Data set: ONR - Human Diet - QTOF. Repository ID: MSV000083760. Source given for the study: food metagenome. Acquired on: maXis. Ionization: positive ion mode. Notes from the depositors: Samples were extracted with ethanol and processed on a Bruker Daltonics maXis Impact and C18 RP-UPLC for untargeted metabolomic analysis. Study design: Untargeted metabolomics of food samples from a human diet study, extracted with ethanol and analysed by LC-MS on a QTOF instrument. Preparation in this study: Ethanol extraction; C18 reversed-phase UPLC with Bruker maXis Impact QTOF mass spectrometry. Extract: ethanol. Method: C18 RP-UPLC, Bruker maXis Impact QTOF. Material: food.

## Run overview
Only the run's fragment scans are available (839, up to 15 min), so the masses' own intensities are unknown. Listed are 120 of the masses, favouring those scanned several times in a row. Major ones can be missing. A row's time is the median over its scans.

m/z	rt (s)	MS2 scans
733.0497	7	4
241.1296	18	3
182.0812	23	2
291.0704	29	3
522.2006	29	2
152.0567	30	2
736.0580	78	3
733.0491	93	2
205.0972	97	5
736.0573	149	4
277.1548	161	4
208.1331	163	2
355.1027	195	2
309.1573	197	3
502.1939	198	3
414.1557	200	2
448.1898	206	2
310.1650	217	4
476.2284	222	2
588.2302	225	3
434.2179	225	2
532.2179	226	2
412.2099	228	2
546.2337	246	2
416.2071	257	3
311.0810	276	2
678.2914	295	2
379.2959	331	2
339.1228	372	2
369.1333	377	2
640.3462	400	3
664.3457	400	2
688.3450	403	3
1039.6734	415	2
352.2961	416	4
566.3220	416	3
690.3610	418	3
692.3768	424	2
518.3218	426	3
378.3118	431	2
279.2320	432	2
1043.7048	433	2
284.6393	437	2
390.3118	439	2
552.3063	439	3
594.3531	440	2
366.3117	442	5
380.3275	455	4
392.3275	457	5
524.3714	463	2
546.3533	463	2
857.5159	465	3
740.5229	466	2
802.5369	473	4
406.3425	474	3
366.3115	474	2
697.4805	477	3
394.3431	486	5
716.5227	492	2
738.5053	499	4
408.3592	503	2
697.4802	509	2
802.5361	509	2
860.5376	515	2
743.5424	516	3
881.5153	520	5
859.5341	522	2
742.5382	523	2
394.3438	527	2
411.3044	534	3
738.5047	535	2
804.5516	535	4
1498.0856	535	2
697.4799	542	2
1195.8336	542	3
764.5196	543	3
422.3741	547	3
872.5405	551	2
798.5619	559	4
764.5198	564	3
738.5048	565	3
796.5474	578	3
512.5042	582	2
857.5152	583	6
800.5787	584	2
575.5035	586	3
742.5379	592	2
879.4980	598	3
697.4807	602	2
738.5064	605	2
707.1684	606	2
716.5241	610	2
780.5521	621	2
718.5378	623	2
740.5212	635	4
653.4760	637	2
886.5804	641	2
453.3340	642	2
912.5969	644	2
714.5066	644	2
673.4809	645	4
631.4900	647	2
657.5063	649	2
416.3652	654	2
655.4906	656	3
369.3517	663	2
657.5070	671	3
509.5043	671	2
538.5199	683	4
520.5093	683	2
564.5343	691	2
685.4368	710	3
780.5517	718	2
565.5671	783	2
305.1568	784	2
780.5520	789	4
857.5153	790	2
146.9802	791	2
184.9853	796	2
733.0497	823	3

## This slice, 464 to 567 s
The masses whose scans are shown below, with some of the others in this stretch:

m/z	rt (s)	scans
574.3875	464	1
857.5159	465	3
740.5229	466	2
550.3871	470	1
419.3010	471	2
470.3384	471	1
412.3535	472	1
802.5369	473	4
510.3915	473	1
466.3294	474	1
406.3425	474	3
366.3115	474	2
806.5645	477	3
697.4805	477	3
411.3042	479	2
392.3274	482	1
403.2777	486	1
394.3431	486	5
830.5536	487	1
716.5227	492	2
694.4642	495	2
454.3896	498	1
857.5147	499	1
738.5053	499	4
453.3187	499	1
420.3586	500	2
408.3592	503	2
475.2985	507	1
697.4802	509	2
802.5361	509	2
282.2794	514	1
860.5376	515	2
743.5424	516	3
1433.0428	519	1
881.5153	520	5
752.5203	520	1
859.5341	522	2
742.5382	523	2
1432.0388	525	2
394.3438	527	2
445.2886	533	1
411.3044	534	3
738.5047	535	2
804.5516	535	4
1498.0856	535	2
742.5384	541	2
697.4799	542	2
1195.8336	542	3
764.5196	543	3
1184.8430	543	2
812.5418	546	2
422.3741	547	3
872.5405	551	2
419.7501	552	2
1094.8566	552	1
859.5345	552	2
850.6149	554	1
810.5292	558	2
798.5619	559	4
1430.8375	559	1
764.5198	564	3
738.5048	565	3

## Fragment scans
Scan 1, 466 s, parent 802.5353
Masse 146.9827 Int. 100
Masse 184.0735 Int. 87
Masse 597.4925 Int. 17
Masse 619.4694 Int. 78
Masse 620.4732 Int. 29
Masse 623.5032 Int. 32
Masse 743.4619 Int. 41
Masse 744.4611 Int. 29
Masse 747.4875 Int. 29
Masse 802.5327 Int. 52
Likely formula C44H78NO8P ([M+Na]+, ion C44H78NNaO8P+). Confidence 0.91. Likely class: Glycerophospholipids.
Annotated peaks: 802.5327: C44H78NNaO8P+ precursor; 743.4619: C41H69NaO8P+ (C3H9N lost); 146.9827: C2H5NaO4P+

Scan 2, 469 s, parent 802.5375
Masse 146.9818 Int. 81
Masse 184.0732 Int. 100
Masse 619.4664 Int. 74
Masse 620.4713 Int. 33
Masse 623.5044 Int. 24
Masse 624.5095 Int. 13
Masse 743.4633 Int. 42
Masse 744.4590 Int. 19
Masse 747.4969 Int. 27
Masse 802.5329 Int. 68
Composition C44H78NNaO8P+; not identified further. Confidence 0.94.
Annotated peaks: 802.5329: C44H78NNaO8P+ precursor; 747.4969: C43H72O8P+; 744.4590: C40H68NNaO8P+ (C4H10 lost); 743.4633: C41H69NaO8P+ (C3H9N lost); 624.5095: C35H72NNaO4P+ (C9H6O4 lost); 623.5044: C41H67O4+; 146.9818: C2H5NaO4P+

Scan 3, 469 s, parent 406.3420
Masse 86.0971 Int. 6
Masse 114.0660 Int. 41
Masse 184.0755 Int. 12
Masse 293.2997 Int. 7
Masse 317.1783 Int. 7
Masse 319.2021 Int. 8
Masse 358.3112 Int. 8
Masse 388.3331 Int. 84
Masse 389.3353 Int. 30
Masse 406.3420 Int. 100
Composition C24H44N3O2+; not identified further. Confidence 0.96.
Annotated peaks: 406.3420: C24H44N3O2+ precursor; 388.3331: C24H42N3O+ (H2O lost); 114.0660: C4H8N3O+; 86.0971: C5H12N+

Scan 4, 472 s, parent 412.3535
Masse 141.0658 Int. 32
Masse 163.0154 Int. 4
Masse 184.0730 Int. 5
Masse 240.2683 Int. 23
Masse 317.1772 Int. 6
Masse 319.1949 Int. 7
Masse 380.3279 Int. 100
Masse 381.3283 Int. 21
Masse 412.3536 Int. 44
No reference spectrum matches. Candidate ion formulas, none certain: C23H46N3O3+ 0.40. Losses from the precursor: CH4O to 380.3279. By mass alone: 141.0658 C6H9N2O2+.

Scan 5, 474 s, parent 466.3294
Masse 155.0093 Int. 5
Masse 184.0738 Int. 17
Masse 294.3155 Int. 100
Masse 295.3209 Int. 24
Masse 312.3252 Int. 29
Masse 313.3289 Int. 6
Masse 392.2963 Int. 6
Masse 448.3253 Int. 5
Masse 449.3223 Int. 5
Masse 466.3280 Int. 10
Likely formula C23H48NO6P ([M+H]+, ion C23H49NO6P+). Confidence 0.90. Likely class: Glycerophospholipids. A better scan would help confirm this.
Annotated peaks: 466.3280: C23H49NO6P+ precursor; 312.3252: C20H42NO+ (C3H7O5P lost); 294.3155: C20H40N+ (C3H9O6P lost)

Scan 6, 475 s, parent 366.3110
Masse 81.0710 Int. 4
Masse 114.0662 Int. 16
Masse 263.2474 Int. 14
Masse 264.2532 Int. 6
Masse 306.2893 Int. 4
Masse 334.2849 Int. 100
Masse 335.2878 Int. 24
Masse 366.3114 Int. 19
Ion formula probably C21H40N3O2+. Confidence 0.77.
Annotated peaks: 366.3114: C21H40N3O2+ precursor; 334.2849: C20H36N3O+ (CH4O lost); 263.2474: C17H31N2+ (C4H9NO2 lost); 114.0662: C4H8N3O+

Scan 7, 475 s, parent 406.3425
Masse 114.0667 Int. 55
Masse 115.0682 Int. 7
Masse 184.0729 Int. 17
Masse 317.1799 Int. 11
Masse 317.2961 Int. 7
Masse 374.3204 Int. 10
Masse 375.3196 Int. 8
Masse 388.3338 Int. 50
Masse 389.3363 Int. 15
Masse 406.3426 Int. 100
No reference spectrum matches. Formula: undetermined. By mass alone: 114.0667 C4H8N3O+.

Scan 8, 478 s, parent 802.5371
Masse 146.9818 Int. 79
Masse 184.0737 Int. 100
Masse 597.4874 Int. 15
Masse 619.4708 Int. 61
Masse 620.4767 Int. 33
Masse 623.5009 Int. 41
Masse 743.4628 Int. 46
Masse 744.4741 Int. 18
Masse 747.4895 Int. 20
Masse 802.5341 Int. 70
Composition C44H78NNaO8P+; not identified further. Confidence 0.94.
Annotated peaks: 802.5341: C44H78NNaO8P+ precursor; 743.4628: C41H69NaO8P+ (C3H9N lost); 620.4767: C35H68NNaO4P+ (C9H10O4 lost); 146.9818: C2H5NaO4P+

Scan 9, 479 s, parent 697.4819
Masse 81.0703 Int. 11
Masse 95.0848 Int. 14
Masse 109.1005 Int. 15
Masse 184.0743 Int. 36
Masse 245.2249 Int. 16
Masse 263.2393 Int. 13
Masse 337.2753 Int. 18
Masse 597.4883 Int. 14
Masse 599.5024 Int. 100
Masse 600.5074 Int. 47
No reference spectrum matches. Formula: undetermined. By mass alone: 81.0703 C6H9+.

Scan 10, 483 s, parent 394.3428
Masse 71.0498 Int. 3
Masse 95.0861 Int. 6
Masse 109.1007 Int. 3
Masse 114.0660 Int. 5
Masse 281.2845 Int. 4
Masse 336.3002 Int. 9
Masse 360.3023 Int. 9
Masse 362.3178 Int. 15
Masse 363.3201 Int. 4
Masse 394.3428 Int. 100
Ion formula probably C23H44N3O2+. Confidence 0.56.
Annotated peaks: 394.3428: C23H44N3O2+ precursor; 362.3178: C22H40N3O+ (CH4O lost); 360.3023: C22H38N3O+; 336.3002: C20H38N3O+ (C3H6O lost); 281.2845: C19H37O+ (C4H7N3O lost); 114.0660: C4H8N3O+; 109.1007: C8H13+; 95.0861: C7H11+; 71.0498: C4H7O+

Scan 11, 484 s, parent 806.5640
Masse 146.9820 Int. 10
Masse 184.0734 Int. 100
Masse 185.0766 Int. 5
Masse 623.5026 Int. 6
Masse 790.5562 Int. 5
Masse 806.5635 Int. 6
Ion formula probably C44H82NNaO8P+. A better scan would help confirm this. Confidence 0.66.
Annotated peaks: 806.5635: C44H82NNaO8P+ precursor; 146.9820: C2H5NaO4P+

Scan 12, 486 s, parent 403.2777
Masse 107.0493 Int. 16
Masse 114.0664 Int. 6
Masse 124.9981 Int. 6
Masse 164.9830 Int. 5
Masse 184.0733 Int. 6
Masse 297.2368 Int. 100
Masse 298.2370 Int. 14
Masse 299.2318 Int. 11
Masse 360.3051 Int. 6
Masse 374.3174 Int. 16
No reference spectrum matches. Formula: undetermined. By mass alone: 114.0664 C4H8N3O+, 107.0493 C7H7O+.

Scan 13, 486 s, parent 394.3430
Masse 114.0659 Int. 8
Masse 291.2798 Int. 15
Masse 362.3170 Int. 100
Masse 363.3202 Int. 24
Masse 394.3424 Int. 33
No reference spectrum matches. Candidate ion formulas, none certain: C23H44N3O2+ 0.71. If right, neutral C23H43N3O2, [M+H]+. Under C23H44N3O2+: assigned product ions: 362.3170 C22H40N3O+, 291.2798 C19H35N2+, 114.0659 C4H8N3O+. Losses from the precursor: CH4O to 362.3170.

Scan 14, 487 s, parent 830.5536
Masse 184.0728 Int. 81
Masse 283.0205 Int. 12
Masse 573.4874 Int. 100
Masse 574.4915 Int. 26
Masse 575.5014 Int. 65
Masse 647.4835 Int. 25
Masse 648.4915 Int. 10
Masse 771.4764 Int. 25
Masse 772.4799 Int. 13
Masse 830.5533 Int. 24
Ion formula probably C44H81NO11P+. Confidence 0.80.
Annotated peaks: 830.5533: C44H81NO11P+ precursor; 573.4874: C37H65O4+

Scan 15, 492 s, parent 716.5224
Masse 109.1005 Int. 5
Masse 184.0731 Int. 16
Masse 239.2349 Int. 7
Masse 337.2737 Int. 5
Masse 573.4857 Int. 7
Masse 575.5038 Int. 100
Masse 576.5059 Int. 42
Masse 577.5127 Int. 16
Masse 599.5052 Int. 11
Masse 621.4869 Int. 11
Composition C39H75NO8P+; not identified further. Confidence 1.00.
Annotated peaks: 621.4869: C34H70O7P+ (C5H5NO lost); 575.5038: C37H67O4+ (C2H8NO4P lost); 337.2737: C21H37O3+; 109.1005: C8H13+

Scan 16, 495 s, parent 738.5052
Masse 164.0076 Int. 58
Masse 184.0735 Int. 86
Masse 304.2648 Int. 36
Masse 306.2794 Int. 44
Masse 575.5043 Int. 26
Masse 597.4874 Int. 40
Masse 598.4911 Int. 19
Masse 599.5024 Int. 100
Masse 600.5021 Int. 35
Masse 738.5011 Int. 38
Composition C39H74NNaO8P+; not identified further. Confidence 0.98.
Annotated peaks: 738.5011: C39H74NNaO8P+ precursor; 599.5024: C37H68NaO4+ (C2H6NO4P lost); 575.5043: C37H67O4+ (C2H7NNaO4P lost); 306.2794: C20H36NO+; 304.2648: C20H34NO+; 164.0076: C2H8NNaO4P+

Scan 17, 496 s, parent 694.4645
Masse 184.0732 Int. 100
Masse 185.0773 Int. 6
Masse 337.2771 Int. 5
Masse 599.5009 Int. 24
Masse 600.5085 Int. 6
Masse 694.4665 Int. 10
Likely the lipid PC 27:1;O2 (C35H68NO10P, [M+H]+). A better scan would help confirm this. Confidence 0.77.

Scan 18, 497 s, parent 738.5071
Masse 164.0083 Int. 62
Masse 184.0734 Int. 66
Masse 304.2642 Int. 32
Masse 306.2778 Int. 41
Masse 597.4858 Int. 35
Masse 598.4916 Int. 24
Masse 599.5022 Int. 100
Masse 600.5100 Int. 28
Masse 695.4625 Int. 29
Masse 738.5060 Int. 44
Composition C39H74NNaO8P+; not identified further. Confidence 0.98.
Annotated peaks: 738.5060: C39H74NNaO8P+ precursor; 695.4625: C37H69NaO8P+ (C2H5N lost); 599.5022: C37H68NaO4+ (C2H6NO4P lost); 598.4916: C37H67NaO4+•; 306.2778: C18H37NNaO+; 304.2642: C20H34NO+; 164.0083: C2H8NNaO4P+

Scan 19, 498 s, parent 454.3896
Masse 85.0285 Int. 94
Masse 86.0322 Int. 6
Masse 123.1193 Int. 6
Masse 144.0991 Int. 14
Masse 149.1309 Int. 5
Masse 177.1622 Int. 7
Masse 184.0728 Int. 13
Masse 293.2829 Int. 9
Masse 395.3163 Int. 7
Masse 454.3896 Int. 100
A weak lead: CAR 20:1, C27H52NO4, [M]+. Confidence 0.59.
Annotated peaks: 454.3896: C27H52NO4+ precursor; 395.3163: C24H43O4+ (C3H9N lost); 85.0285: C4H5O2+

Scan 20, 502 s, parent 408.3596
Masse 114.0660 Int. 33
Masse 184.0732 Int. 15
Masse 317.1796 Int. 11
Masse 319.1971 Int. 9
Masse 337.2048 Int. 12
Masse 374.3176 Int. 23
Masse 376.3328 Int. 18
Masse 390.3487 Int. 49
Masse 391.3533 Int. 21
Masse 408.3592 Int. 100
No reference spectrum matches. Candidate ion formulas, none certain: C24H46N3O2+ 0.48. Losses from the precursor: H2O to 390.3487, CH4O to 376.3328. By mass alone: 114.0660 C4H8N3O+.

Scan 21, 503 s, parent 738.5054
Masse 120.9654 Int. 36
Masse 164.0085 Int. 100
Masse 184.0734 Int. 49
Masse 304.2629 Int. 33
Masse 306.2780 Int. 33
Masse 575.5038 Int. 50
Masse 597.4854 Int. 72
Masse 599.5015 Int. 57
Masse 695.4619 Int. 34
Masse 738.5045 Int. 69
Composition C39H74NNaO8P+; not identified further. Confidence 0.98. Likely class: Glycerophospholipids.
Annotated peaks: 738.5045: C39H74NNaO8P+ precursor; 695.4619: C37H69NaO8P+ (C2H5N lost); 599.5015: C37H68NaO4+ (C2H6NO4P lost); 597.4854: C37H66NaO4+ (C2H8NO4P lost); 575.5038: C37H67O4+ (C2H7NNaO4P lost); 306.2780: C18H37NNaO+; 304.2629: C20H34NO+; 164.0085: C2H8NNaO4P+

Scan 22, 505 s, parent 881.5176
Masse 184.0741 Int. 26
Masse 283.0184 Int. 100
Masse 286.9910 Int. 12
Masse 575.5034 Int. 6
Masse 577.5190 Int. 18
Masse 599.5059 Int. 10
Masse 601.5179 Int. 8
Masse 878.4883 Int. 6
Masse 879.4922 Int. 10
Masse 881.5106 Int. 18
Likely formula C45H79O13P ([M+Na]+, ion C45H79NaO13P+). Confidence 0.91.
Annotated peaks: 881.5106: C45H79NaO13P+ precursor; 599.5059: C39H67O4+; 283.0184: C6H13NaO9P+

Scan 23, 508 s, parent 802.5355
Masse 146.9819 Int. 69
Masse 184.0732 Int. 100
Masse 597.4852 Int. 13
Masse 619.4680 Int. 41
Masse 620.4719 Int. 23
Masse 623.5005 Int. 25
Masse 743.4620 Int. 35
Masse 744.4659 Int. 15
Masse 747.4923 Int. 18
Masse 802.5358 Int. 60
Composition C44H78NNaO8P+; not identified further. Confidence 0.94.
Annotated peaks: 802.5358: C44H78NNaO8P+ precursor; 747.4923: C41H73NaO8P+ (C3H5N lost); 743.4620: C41H69NaO8P+ (C3H9N lost); 146.9819: C2H5NaO4P+

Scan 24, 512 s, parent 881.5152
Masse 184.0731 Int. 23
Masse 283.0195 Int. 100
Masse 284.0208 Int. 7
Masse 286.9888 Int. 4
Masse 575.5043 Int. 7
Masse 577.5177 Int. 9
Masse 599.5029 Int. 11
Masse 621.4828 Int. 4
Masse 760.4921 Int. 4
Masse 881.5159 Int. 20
Likely formula C45H79O13P ([M+Na]+, ion C45H79NaO13P+). Confidence 0.93.
Annotated peaks: 881.5159: C45H79NaO13P+ precursor; 575.5043: C37H67O4+; 283.0195: C6H13NaO9P+

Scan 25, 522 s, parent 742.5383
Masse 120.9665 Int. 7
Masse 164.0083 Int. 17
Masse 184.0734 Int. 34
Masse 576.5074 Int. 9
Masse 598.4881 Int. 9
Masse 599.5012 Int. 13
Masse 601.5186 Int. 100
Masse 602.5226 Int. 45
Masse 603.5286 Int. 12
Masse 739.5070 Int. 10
Composition C41H77NO8P+; not identified further. Confidence 0.99.
Annotated peaks: 601.5186: C39H69O4+ (C2H8NO4P lost)

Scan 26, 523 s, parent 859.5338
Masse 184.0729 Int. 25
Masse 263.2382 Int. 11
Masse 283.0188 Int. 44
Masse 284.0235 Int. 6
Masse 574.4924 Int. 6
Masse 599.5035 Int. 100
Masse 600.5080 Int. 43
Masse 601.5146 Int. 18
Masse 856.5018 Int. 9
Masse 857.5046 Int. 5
This mass peaks at the same time as that of scan 22, and together they fit one molecule, C45H79O13P, as [M+Na]+ there and [M+H]+ here. A weak lead: PI 36:4, C45H79O13P, [M+H]+. A better scan would help confirm this. Confidence 0.56.
Annotated peaks: 599.5035: C39H67O4+

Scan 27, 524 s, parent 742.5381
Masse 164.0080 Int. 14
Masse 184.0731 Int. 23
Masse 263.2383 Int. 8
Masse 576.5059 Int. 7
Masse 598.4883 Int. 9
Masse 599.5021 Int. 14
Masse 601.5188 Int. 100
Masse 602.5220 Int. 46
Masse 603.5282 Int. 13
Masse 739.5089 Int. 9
Composition C41H77NO8P+; not identified further. Confidence 0.99.
Annotated peaks: 601.5188: C39H69O4+ (C2H8NO4P lost); 599.5021: C39H67O4+

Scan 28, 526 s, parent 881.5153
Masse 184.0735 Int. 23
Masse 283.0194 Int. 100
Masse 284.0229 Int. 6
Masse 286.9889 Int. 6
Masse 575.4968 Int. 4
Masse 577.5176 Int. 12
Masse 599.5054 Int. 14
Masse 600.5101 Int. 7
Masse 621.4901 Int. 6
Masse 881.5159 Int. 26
Comes out with scan 26, and the two masses fit one molecule, C45H79O13P, as [M+H]+ there and [M+Na]+ here. The ion is then C45H79NaO13P+.
Annotated peaks: 881.5159: C45H79NaO13P+ precursor; 621.4901: C41H65O4+; 599.5054: C39H67O4+; 283.0194: C6H13NaO9P+

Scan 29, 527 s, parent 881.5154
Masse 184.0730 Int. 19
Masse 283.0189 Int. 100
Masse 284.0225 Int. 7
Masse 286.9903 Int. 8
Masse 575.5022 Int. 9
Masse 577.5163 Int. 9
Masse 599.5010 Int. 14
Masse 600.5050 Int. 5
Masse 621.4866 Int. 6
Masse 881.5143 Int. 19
Comes out with scan 26, and together they fit one molecule, C45H79O13P, as [M+H]+ there and [M+Na]+ here. So this ion is probably C45H79NaO13P+.
Annotated peaks: 881.5143: C45H79NaO13P+ precursor; 599.5010: C37H68NaO4+; 577.5163: C35H70NaO4+; 283.0189: C6H13NaO9P+

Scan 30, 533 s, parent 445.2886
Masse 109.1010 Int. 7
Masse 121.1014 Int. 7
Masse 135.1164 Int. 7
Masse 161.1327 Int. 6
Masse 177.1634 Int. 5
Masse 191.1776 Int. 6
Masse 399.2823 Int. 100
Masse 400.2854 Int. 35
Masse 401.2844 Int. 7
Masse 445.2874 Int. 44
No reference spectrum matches. Formula: undetermined. Losses from the precursor: CH2O2 to 399.2823. By mass alone: 161.1327 C12H17+, 135.1164 C10H15+, 121.1014 C9H13+, 109.1010 C8H13+.

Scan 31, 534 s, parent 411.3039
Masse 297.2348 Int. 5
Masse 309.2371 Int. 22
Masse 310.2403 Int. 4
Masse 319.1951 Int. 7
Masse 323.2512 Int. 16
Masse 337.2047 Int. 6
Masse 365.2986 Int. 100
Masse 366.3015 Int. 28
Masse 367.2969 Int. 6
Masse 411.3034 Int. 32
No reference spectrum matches. Candidate ion formulas, none certain: C23H43N2O2S+ 0.11. Losses from the precursor: CH2O2 to 365.2986.

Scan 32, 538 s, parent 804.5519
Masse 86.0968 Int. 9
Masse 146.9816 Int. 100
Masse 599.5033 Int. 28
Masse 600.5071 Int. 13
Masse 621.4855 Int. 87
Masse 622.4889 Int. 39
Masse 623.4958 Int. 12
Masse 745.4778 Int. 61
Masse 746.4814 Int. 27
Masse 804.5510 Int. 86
Composition C44H80NNaO8P+; not identified further. Confidence 0.98. Likely class: Glycerophospholipids.
Annotated peaks: 804.5510: C44H80NNaO8P+ precursor; 745.4778: C41H71NaO8P+ (C3H9N lost); 146.9816: C2H5NaO4P+; 86.0968: C5H12N+

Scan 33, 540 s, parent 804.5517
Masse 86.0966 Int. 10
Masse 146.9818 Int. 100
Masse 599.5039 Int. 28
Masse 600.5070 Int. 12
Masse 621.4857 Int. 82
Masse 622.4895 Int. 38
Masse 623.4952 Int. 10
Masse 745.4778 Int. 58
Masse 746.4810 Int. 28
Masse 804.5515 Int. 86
Composition C44H80NNaO8P+; not identified further. Confidence 0.98. Likely class: Glycerophospholipids.
Annotated peaks: 804.5515: C44H80NNaO8P+ precursor; 745.4778: C41H71NaO8P+ (C3H9N lost); 599.5039: C39H67O4+; 146.9818: C2H5NaO4P+; 86.0966: C5H12N+

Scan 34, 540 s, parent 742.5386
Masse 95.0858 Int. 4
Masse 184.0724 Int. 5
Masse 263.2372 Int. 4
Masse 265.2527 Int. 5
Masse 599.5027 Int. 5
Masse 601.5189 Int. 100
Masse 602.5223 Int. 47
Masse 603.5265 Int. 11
Composition C41H77NO8P+; not identified further. Confidence 1.00.
Annotated peaks: 601.5189: C39H69O4+ (C2H8NO4P lost); 599.5027: C39H67O4+; 265.2527: C18H33O+; 263.2372: C18H31O+; 95.0858: C7H11+

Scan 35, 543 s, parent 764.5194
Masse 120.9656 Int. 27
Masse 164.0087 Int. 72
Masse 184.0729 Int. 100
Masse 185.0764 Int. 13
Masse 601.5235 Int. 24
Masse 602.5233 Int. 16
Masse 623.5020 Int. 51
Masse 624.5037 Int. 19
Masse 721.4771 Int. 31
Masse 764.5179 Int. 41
Composition C41H76NNaO8P+; not identified further. Confidence 0.98.
Annotated peaks: 764.5179: C41H76NNaO8P+ precursor; 721.4771: C39H71NaO8P+ (C2H5N lost); 164.0087: C2H8NNaO4P+

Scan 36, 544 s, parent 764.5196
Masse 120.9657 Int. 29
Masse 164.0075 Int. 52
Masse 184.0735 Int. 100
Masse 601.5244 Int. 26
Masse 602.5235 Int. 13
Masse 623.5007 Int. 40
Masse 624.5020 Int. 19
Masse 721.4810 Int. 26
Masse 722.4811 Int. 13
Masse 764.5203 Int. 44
Composition C41H76NNaO8P+; not identified further. Confidence 0.98.
Annotated peaks: 764.5203: C41H76NNaO8P+ precursor; 623.5007: C39H68NaO4+ (C2H8NO4P lost); 164.0075: C2H8NNaO4P+

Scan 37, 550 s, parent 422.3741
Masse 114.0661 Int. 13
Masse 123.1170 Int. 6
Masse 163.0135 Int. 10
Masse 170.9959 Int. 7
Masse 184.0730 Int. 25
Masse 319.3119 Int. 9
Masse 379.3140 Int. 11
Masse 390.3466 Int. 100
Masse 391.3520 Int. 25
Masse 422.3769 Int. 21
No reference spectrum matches. Formula: undetermined. By mass alone: 123.1170 C9H15+, 114.0661 C4H8N3O+.

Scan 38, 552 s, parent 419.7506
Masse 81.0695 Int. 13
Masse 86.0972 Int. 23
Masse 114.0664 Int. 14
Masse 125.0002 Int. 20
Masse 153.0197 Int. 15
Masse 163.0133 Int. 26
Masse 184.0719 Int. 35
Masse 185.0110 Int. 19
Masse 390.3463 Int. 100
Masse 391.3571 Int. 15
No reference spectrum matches. Formula: undetermined. By mass alone: 114.0664 C4H8N3O+, 81.0695 C6H9+.

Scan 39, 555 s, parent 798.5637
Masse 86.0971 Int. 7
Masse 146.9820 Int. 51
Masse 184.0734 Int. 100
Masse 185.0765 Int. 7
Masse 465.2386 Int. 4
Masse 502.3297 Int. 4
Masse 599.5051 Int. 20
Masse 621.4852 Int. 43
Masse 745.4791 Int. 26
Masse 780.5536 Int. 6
Lipid PC 36:4;O (C44H80NO9P, [M+H]+); chains and positions are not fixed. Confidence 0.92.
Annotated peaks: 780.5536: C44H79NO8P+ (H2O lost); 621.4852: C34H70O7P+ (C10H11NO2 lost); 599.5051: C39H67O4+ (C5H14NO5P lost); 502.3297: C26H49NO6P+; 86.0971: C5H12N+

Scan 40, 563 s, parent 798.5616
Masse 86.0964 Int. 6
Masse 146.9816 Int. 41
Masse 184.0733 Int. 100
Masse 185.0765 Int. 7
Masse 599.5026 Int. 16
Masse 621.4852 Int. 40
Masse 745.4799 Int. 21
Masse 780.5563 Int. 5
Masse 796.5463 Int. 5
Lipid PC 36:4;O (C44H80NO9P, [M+H]+); chains and positions are not fixed. Confidence 0.92.
Annotated peaks: 780.5563: C44H79NO8P+ (H2O lost); 621.4852: C34H70O7P+ (C10H11NO2 lost); 599.5026: C39H67O4+ (C5H14NO5P lost); 86.0964: C5H12N+

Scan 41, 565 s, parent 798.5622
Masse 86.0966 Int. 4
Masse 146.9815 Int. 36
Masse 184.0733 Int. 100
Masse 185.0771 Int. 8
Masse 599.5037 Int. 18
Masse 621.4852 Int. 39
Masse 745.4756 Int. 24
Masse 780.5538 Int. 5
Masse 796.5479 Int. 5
Lipid PC 36:4;O (C44H80NO9P, [M+H]+); chains and positions are not fixed. Confidence 0.92.
Annotated peaks: 780.5538: C44H79NO8P+ (H2O lost); 621.4852: C34H70O7P+ (C10H11NO2 lost); 599.5037: C39H67O4+ (C5H14NO5P lost); 86.0966: C5H12N+

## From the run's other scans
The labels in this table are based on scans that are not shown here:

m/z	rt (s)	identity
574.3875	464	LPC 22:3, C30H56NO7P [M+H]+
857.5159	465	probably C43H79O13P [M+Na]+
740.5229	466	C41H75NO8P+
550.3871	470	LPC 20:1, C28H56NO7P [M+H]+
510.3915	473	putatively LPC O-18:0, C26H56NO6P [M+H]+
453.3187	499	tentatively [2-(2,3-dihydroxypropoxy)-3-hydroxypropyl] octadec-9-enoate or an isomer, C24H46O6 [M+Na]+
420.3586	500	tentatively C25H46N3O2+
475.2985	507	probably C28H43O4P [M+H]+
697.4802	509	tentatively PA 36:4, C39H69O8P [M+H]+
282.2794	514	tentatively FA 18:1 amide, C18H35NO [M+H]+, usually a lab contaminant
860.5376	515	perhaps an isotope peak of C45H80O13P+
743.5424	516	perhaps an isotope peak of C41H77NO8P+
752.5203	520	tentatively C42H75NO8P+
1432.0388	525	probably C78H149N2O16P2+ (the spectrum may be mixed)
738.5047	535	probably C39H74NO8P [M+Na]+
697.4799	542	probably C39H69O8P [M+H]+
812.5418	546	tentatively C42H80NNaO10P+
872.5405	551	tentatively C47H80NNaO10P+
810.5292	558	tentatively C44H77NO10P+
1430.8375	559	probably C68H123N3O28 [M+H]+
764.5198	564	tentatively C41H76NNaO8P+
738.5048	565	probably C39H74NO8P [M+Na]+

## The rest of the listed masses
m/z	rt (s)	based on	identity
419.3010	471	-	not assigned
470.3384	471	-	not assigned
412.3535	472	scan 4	not assigned
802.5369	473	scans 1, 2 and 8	probably C44H78NO8P [M+Na]+
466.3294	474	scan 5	probably C23H48NO6P [M+H]+
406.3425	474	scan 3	C24H44N3O2+
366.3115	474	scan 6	tentatively C21H40N3O2+
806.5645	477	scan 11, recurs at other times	tentatively C44H82NNaO8P+ (perhaps background, or a peak's tail)
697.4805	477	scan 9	not assigned
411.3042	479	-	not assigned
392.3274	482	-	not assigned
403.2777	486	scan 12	not assigned
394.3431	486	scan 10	tentatively C23H44N3O2+
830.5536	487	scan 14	tentatively C44H81NO11P+
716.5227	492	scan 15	C39H75NO8P+
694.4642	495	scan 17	likely PC 27:1;O2, C35H68NO10P [M+H]+
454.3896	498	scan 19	tentatively CAR 20:1, C27H52NO4 [M]+
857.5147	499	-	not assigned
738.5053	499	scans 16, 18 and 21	C39H74NNaO8P+
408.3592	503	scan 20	not assigned
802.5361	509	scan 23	C44H78NNaO8P+
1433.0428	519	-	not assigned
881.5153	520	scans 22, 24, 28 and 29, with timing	probably [M+Na]+ of the molecule that gives 859.5341 (tentatively PI 36:4)
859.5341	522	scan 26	tentatively PI 36:4, C45H79O13P [M+H]+
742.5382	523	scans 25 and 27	C41H77NO8P+
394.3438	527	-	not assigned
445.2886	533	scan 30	not assigned
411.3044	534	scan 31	not assigned
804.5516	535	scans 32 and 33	C44H80NNaO8P+
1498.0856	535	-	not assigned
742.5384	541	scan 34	C41H77NO8P+
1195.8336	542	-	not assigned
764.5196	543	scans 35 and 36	C41H76NNaO8P+
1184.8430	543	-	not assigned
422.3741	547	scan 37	not assigned
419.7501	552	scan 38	not assigned
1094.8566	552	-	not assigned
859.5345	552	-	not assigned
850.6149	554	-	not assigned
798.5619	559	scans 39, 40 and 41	PC 36:4;O, C44H80NO9P [M+H]+

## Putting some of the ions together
- At 522 s, 2 masses probably come from one molecule, tentatively PI 36:4 (C45H79O13P): 859.5341 [M+H]+ and 881.5153 [M+Na]+.